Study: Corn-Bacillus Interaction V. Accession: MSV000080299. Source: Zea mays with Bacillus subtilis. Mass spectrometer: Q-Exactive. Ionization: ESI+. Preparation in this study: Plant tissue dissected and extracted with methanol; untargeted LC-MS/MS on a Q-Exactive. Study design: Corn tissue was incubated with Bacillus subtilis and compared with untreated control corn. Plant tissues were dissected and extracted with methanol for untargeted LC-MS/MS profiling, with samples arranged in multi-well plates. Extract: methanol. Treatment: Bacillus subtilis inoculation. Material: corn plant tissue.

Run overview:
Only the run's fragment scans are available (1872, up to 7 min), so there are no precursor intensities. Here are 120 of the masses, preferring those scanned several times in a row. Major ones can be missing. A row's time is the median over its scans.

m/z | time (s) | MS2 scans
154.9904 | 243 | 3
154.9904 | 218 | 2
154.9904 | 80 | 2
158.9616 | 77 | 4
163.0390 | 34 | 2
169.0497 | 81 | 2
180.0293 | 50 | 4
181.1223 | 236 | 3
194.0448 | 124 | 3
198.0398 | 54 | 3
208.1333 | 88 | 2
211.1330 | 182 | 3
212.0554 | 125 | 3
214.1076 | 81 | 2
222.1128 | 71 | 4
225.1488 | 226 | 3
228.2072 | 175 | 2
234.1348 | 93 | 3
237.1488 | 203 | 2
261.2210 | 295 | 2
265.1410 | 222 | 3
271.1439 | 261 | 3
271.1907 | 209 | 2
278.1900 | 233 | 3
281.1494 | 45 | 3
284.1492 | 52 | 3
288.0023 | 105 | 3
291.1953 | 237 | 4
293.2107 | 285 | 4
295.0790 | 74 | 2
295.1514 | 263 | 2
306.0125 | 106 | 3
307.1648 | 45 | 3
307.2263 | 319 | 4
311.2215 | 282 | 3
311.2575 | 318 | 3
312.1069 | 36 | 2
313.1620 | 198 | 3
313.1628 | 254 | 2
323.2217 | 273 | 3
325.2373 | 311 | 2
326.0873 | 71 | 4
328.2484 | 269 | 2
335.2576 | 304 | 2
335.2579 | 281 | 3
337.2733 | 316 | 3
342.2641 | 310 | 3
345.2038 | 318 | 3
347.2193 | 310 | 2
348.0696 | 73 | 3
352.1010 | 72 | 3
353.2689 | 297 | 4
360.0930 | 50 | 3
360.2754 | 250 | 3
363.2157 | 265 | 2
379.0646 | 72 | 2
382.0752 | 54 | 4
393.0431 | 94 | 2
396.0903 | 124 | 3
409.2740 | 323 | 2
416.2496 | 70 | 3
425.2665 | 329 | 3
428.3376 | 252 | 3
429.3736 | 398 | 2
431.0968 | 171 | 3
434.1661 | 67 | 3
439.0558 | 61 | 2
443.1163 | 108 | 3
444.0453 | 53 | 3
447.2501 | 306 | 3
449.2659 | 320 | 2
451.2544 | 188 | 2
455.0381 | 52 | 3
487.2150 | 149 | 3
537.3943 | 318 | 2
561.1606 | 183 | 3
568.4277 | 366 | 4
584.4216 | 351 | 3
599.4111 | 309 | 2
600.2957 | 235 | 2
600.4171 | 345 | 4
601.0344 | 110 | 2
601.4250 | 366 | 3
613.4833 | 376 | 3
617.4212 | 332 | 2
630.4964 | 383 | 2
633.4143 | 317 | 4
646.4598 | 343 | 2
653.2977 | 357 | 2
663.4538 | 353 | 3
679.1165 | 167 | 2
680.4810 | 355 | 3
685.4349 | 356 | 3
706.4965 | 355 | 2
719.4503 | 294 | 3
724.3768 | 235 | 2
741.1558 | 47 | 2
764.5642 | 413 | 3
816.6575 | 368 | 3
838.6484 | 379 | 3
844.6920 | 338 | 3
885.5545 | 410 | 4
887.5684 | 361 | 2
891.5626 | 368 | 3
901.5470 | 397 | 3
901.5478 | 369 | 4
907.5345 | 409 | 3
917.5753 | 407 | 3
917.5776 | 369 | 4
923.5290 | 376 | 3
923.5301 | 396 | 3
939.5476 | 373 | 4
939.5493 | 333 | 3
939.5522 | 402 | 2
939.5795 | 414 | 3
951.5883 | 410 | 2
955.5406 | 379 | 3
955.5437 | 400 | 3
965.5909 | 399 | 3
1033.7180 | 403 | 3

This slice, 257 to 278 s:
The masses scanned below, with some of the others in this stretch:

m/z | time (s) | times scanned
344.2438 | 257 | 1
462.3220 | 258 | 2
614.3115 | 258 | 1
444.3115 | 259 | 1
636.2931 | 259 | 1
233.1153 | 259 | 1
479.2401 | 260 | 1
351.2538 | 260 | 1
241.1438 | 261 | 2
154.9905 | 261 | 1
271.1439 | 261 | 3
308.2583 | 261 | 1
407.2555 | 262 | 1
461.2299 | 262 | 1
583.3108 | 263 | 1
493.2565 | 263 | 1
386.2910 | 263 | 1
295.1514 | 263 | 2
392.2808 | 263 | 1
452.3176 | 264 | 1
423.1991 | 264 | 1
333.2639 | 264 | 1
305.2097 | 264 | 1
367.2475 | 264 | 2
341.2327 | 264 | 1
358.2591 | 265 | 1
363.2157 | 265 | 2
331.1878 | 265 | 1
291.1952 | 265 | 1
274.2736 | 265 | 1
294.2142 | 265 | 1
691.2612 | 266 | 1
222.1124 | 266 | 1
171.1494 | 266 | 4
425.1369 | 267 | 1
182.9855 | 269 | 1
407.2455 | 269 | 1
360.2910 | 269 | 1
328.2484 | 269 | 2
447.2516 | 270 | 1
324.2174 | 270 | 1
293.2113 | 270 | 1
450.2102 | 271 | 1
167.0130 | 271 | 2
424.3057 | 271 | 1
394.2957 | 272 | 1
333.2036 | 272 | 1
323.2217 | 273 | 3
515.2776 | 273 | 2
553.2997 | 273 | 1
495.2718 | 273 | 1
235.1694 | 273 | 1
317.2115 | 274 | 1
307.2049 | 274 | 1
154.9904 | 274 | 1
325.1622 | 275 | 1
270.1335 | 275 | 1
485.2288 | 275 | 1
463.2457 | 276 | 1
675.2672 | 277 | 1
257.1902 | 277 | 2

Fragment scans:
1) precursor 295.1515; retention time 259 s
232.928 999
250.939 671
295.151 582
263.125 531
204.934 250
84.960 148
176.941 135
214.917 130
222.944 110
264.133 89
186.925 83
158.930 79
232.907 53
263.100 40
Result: Likely formula C14H24O5 ([M+Na]+, ion C14H24NaO5+). Some main peaks are unassigned, so the spectrum may be mixed.

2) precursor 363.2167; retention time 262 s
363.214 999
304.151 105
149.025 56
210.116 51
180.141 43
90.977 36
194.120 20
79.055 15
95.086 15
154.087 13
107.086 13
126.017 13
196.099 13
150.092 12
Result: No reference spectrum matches. Formula: undetermined. By mass alone: 150.092 C9H12NO+, 107.086 C8H11+, 95.086 C7H11+, 79.055 C6H7+.

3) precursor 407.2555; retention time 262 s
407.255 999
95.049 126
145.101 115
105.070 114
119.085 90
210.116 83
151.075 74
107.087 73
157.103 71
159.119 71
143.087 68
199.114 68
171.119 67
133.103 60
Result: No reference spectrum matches. Formula: undetermined. By mass alone: 145.101 C11H13+, 119.085 C9H11+, 105.070 C8H9+.

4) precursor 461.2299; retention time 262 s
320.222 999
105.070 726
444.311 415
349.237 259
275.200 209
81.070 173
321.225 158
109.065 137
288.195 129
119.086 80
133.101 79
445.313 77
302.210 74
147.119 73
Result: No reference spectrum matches. Formula: undetermined. By mass alone: 133.101 C10H13+, 119.086 C9H11+, 105.070 C8H9+, 81.070 C6H9+.

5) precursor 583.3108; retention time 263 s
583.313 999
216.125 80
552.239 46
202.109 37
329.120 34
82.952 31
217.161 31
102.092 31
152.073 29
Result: Best ion formula, uncertain: C28H48NaO11+. Another ion of the same compound would help confirm this.

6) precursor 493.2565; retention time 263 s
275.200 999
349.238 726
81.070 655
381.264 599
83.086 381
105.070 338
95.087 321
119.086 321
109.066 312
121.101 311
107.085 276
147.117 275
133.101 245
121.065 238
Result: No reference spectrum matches. Formula: undetermined. By mass alone: 147.117 C11H15+, 133.101 C10H13+, 121.101 C9H13+, 121.065 C8H9O+, 119.086 C9H11+, 107.085 C8H11+, 105.070 C8H9+, 83.086 C6H11+, 81.070 C6H9+.

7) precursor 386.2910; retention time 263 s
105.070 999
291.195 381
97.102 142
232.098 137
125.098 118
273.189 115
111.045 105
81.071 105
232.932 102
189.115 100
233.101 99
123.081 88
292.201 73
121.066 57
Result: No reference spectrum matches. Formula candidates: C21H40NO5+ 0.46. By mass alone: 123.081 C8H11O+, 121.066 C8H9O+, 105.070 C8H9+, 81.071 C6H9+.

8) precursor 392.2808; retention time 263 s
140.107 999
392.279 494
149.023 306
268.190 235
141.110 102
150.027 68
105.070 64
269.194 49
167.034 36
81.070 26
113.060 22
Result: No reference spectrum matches. Formula candidates: C23H38NO4+ 0.48. By mass alone: 105.070 C8H9+.

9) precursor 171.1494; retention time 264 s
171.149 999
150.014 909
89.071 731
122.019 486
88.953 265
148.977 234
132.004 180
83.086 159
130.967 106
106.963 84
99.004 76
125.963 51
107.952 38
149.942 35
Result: Best ion formula, uncertain: C9H19N2O+. The call may need more than this one scan. Some main peaks are unassigned, so the spectrum may be mixed.

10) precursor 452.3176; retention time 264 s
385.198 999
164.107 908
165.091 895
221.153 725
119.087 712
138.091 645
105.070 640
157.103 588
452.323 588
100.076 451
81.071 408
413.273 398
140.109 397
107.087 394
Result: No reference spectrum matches. Formula: undetermined. By mass alone: 164.107 C10H14NO+, 105.070 C8H9+, 100.076 C5H10NO+, 81.071 C6H9+.

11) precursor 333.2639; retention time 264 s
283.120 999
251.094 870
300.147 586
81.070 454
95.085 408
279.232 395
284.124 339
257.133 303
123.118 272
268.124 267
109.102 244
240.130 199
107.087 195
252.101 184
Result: Composition C18H37O5+; not identified further. This scan alone may not settle the call.

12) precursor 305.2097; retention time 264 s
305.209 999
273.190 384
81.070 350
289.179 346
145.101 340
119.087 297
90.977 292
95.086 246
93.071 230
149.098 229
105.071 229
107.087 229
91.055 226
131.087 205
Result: Composition C19H29O3+; not identified further. This scan alone may not settle the call.

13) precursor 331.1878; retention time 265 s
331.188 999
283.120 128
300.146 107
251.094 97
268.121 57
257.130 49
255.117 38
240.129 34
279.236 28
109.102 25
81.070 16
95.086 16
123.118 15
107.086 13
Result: Composition C18H28NaO4+; not identified further. Another ion of the same compound would help confirm this.

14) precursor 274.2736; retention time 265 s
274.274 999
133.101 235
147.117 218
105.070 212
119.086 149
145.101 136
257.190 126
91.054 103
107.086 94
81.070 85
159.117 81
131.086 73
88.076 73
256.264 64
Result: Composition C16H36NO2+; not identified further.

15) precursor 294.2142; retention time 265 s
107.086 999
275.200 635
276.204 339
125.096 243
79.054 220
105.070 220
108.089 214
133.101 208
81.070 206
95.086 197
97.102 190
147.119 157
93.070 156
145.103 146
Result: Composition C18H29O3+; not identified further. The selected precursor is its M+1 isotope peak. Confidence 0.98.

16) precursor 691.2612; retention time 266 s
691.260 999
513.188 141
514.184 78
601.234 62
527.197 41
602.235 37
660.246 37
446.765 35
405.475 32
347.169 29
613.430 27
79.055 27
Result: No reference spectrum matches. Formula candidates: C38H40N2NaO9+ 0.12. By mass alone: 79.055 C6H7+.

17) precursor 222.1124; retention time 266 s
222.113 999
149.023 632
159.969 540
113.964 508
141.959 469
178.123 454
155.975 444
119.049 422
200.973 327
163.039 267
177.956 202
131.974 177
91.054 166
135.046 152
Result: Composition C12H16NO3+; not identified further. This scan alone may not settle the call.

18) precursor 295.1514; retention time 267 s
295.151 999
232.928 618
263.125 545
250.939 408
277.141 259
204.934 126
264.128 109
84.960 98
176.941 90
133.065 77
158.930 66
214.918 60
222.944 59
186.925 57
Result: Likely formula C14H24O5 ([M+Na]+, ion C14H24NaO5+).

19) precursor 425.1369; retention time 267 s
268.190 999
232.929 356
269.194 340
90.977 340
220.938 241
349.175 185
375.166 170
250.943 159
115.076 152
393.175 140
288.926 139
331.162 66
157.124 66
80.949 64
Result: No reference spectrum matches. Formula: undetermined. By mass alone: 115.076 C6H11O2+.

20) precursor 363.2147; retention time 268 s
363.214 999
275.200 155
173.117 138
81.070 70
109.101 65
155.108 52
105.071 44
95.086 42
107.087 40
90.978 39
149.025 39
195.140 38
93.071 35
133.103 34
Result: Likely formula C19H32O5 ([M+Na]+, ion C19H32NaO5+). This scan alone may not settle the call. Confidence 0.79.
Peaks:
  363.214 C19H32NaO5+ precursor
  275.200 C18H27O2+
  173.117 C9H17O3+
  109.101 C8H13+
  107.087 C8H11+
  105.071 C8H9+
  95.086 C7H11+
  81.070 C6H9+

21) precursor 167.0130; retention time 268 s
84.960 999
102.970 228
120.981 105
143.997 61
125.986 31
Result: Likely inorganic or metal-containing ion. Confidence 0.80.

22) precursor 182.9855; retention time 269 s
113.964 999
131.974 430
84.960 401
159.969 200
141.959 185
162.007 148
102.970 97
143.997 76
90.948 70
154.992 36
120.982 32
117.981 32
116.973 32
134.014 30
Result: Likely inorganic or metal-containing ion. Confidence 0.80.

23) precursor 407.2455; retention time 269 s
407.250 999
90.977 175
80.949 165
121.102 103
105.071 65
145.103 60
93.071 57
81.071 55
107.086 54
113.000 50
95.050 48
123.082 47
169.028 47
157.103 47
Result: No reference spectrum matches. Formula: undetermined. By mass alone: 121.102 C9H13+, 107.086 C8H11+, 105.071 C8H9+, 95.050 C6H7O+, 93.071 C7H9+, 81.071 C6H9+.

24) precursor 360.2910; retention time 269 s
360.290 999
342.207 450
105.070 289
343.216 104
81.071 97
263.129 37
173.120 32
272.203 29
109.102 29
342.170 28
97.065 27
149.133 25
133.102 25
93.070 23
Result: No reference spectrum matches. Formula: undetermined. By mass alone: 133.102 C10H13+, 109.102 C8H13+, 105.070 C8H9+, 97.065 C6H9O+, 93.070 C7H9+, 81.071 C6H9+.

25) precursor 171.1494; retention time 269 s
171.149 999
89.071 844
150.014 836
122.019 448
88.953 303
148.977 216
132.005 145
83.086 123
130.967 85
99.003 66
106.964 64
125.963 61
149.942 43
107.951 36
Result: Best ion formula, uncertain: C9H19N2O+. The call may need more than this one scan.

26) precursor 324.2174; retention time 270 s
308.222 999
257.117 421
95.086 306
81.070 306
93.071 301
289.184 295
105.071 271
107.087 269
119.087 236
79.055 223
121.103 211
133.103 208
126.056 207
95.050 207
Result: Best ion formula, uncertain: C18H30NO4+.

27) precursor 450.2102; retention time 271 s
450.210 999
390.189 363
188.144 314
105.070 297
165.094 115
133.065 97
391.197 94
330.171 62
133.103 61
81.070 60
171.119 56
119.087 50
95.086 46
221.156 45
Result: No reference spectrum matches. Formula: undetermined. Neutral losses: C2H4O2 to 390.189. By mass alone: 105.070 C8H9+, 95.086 C7H11+, 81.070 C6H9+.

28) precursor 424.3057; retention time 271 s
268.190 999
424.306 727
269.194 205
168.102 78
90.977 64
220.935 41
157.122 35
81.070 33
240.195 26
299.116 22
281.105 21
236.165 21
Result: Best ion formula, uncertain: C24H42NO5+. Another ion of the same compound would help confirm this. Confidence 0.57.
Peaks:
  424.306 C24H42NO5+ precursor
  268.190 C15H26NO3+
  168.102 C9H14NO2+

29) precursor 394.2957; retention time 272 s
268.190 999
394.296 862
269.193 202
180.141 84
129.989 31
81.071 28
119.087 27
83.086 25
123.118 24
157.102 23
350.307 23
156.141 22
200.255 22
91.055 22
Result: Best ion formula, uncertain: C23H40NO4+. This scan alone may not settle the call. Confidence 0.81.
Peaks:
  394.296 C23H40NO4+ precursor
  268.190 C15H26NO3+

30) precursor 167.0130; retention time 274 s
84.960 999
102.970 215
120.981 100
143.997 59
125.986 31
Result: Likely inorganic or metal-containing ion. Confidence 0.80.

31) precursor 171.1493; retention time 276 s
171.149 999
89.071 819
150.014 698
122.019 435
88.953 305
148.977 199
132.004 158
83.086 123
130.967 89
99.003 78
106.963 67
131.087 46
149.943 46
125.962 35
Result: Best ion formula, uncertain: C9H19N2O+. The call may need more than this one scan.

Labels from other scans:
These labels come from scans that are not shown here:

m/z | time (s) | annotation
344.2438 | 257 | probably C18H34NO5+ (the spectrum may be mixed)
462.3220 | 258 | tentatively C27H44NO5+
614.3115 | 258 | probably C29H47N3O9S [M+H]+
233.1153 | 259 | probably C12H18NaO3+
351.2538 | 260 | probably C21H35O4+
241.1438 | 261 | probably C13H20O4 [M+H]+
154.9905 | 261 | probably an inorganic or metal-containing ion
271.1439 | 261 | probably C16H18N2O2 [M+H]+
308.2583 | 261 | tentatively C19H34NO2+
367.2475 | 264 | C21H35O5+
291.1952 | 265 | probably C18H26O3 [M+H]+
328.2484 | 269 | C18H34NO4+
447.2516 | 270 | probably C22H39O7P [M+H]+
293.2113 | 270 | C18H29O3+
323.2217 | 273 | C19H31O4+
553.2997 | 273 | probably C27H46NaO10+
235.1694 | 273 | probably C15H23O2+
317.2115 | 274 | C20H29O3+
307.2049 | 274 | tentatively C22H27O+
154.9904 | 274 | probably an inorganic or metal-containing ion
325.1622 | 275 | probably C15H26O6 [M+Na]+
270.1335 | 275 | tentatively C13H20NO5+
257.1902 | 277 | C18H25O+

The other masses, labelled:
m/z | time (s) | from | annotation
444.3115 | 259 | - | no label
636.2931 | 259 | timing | probably [M+Na]+ of the molecule that gives 614.3115 (C29H47N3O9S)
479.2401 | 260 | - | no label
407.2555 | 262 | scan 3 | no label
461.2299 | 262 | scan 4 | no label
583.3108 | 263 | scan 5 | tentatively C28H48NaO11+
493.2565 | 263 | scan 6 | no label
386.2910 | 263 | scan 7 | no label
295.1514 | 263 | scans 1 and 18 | probably C14H24O5 [M+Na]+ (the spectrum may be mixed)
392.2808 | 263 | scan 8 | no label
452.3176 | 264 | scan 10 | no label
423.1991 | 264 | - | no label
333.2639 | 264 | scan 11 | probably C18H37O5+
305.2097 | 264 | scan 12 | probably C19H29O3+
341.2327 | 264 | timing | probably [M+H]+ of the molecule that gives 363.2157 (C19H32O5)
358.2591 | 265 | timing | probably [M+NH4]+ of the molecule that gives 363.2157 (C19H32O5)
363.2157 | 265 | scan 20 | probably C19H32O5 [M+Na]+
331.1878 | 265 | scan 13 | probably C18H28NaO4+
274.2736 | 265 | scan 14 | probably C16H36NO2+
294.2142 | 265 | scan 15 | perhaps an isotope peak of C18H29O3+
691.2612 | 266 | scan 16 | no label
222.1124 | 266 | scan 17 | probably C12H16NO3+
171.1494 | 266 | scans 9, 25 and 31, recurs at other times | tentatively C9H19N2O+ (the spectrum may be mixed) (perhaps background, or a peak's tail)
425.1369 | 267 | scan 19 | no label
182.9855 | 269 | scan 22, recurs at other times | probably an inorganic or metal-containing ion (perhaps background, or a peak's tail)
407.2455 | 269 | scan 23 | no label
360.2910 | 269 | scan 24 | no label
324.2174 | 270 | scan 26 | tentatively C18H30NO4+
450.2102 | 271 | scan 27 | no label
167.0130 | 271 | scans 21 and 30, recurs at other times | probably an inorganic or metal-containing ion (perhaps background, or a peak's tail)
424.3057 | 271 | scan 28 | tentatively C24H42NO5+
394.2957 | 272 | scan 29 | tentatively C23H40NO4+
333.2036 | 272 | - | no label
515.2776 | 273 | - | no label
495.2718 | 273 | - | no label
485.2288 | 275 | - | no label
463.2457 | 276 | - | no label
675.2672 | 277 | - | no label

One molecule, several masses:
- At 258 s, 2 masses probably come from one molecule, C29H47N3O9S: 614.3115 [M+H]+ and 636.2931 [M+Na]+.
- At 265 s, 3 masses probably come from one molecule, C19H32O5: 363.2157 [M+Na]+, 341.2327 [M+H]+ and 358.2591 [M+NH4]+.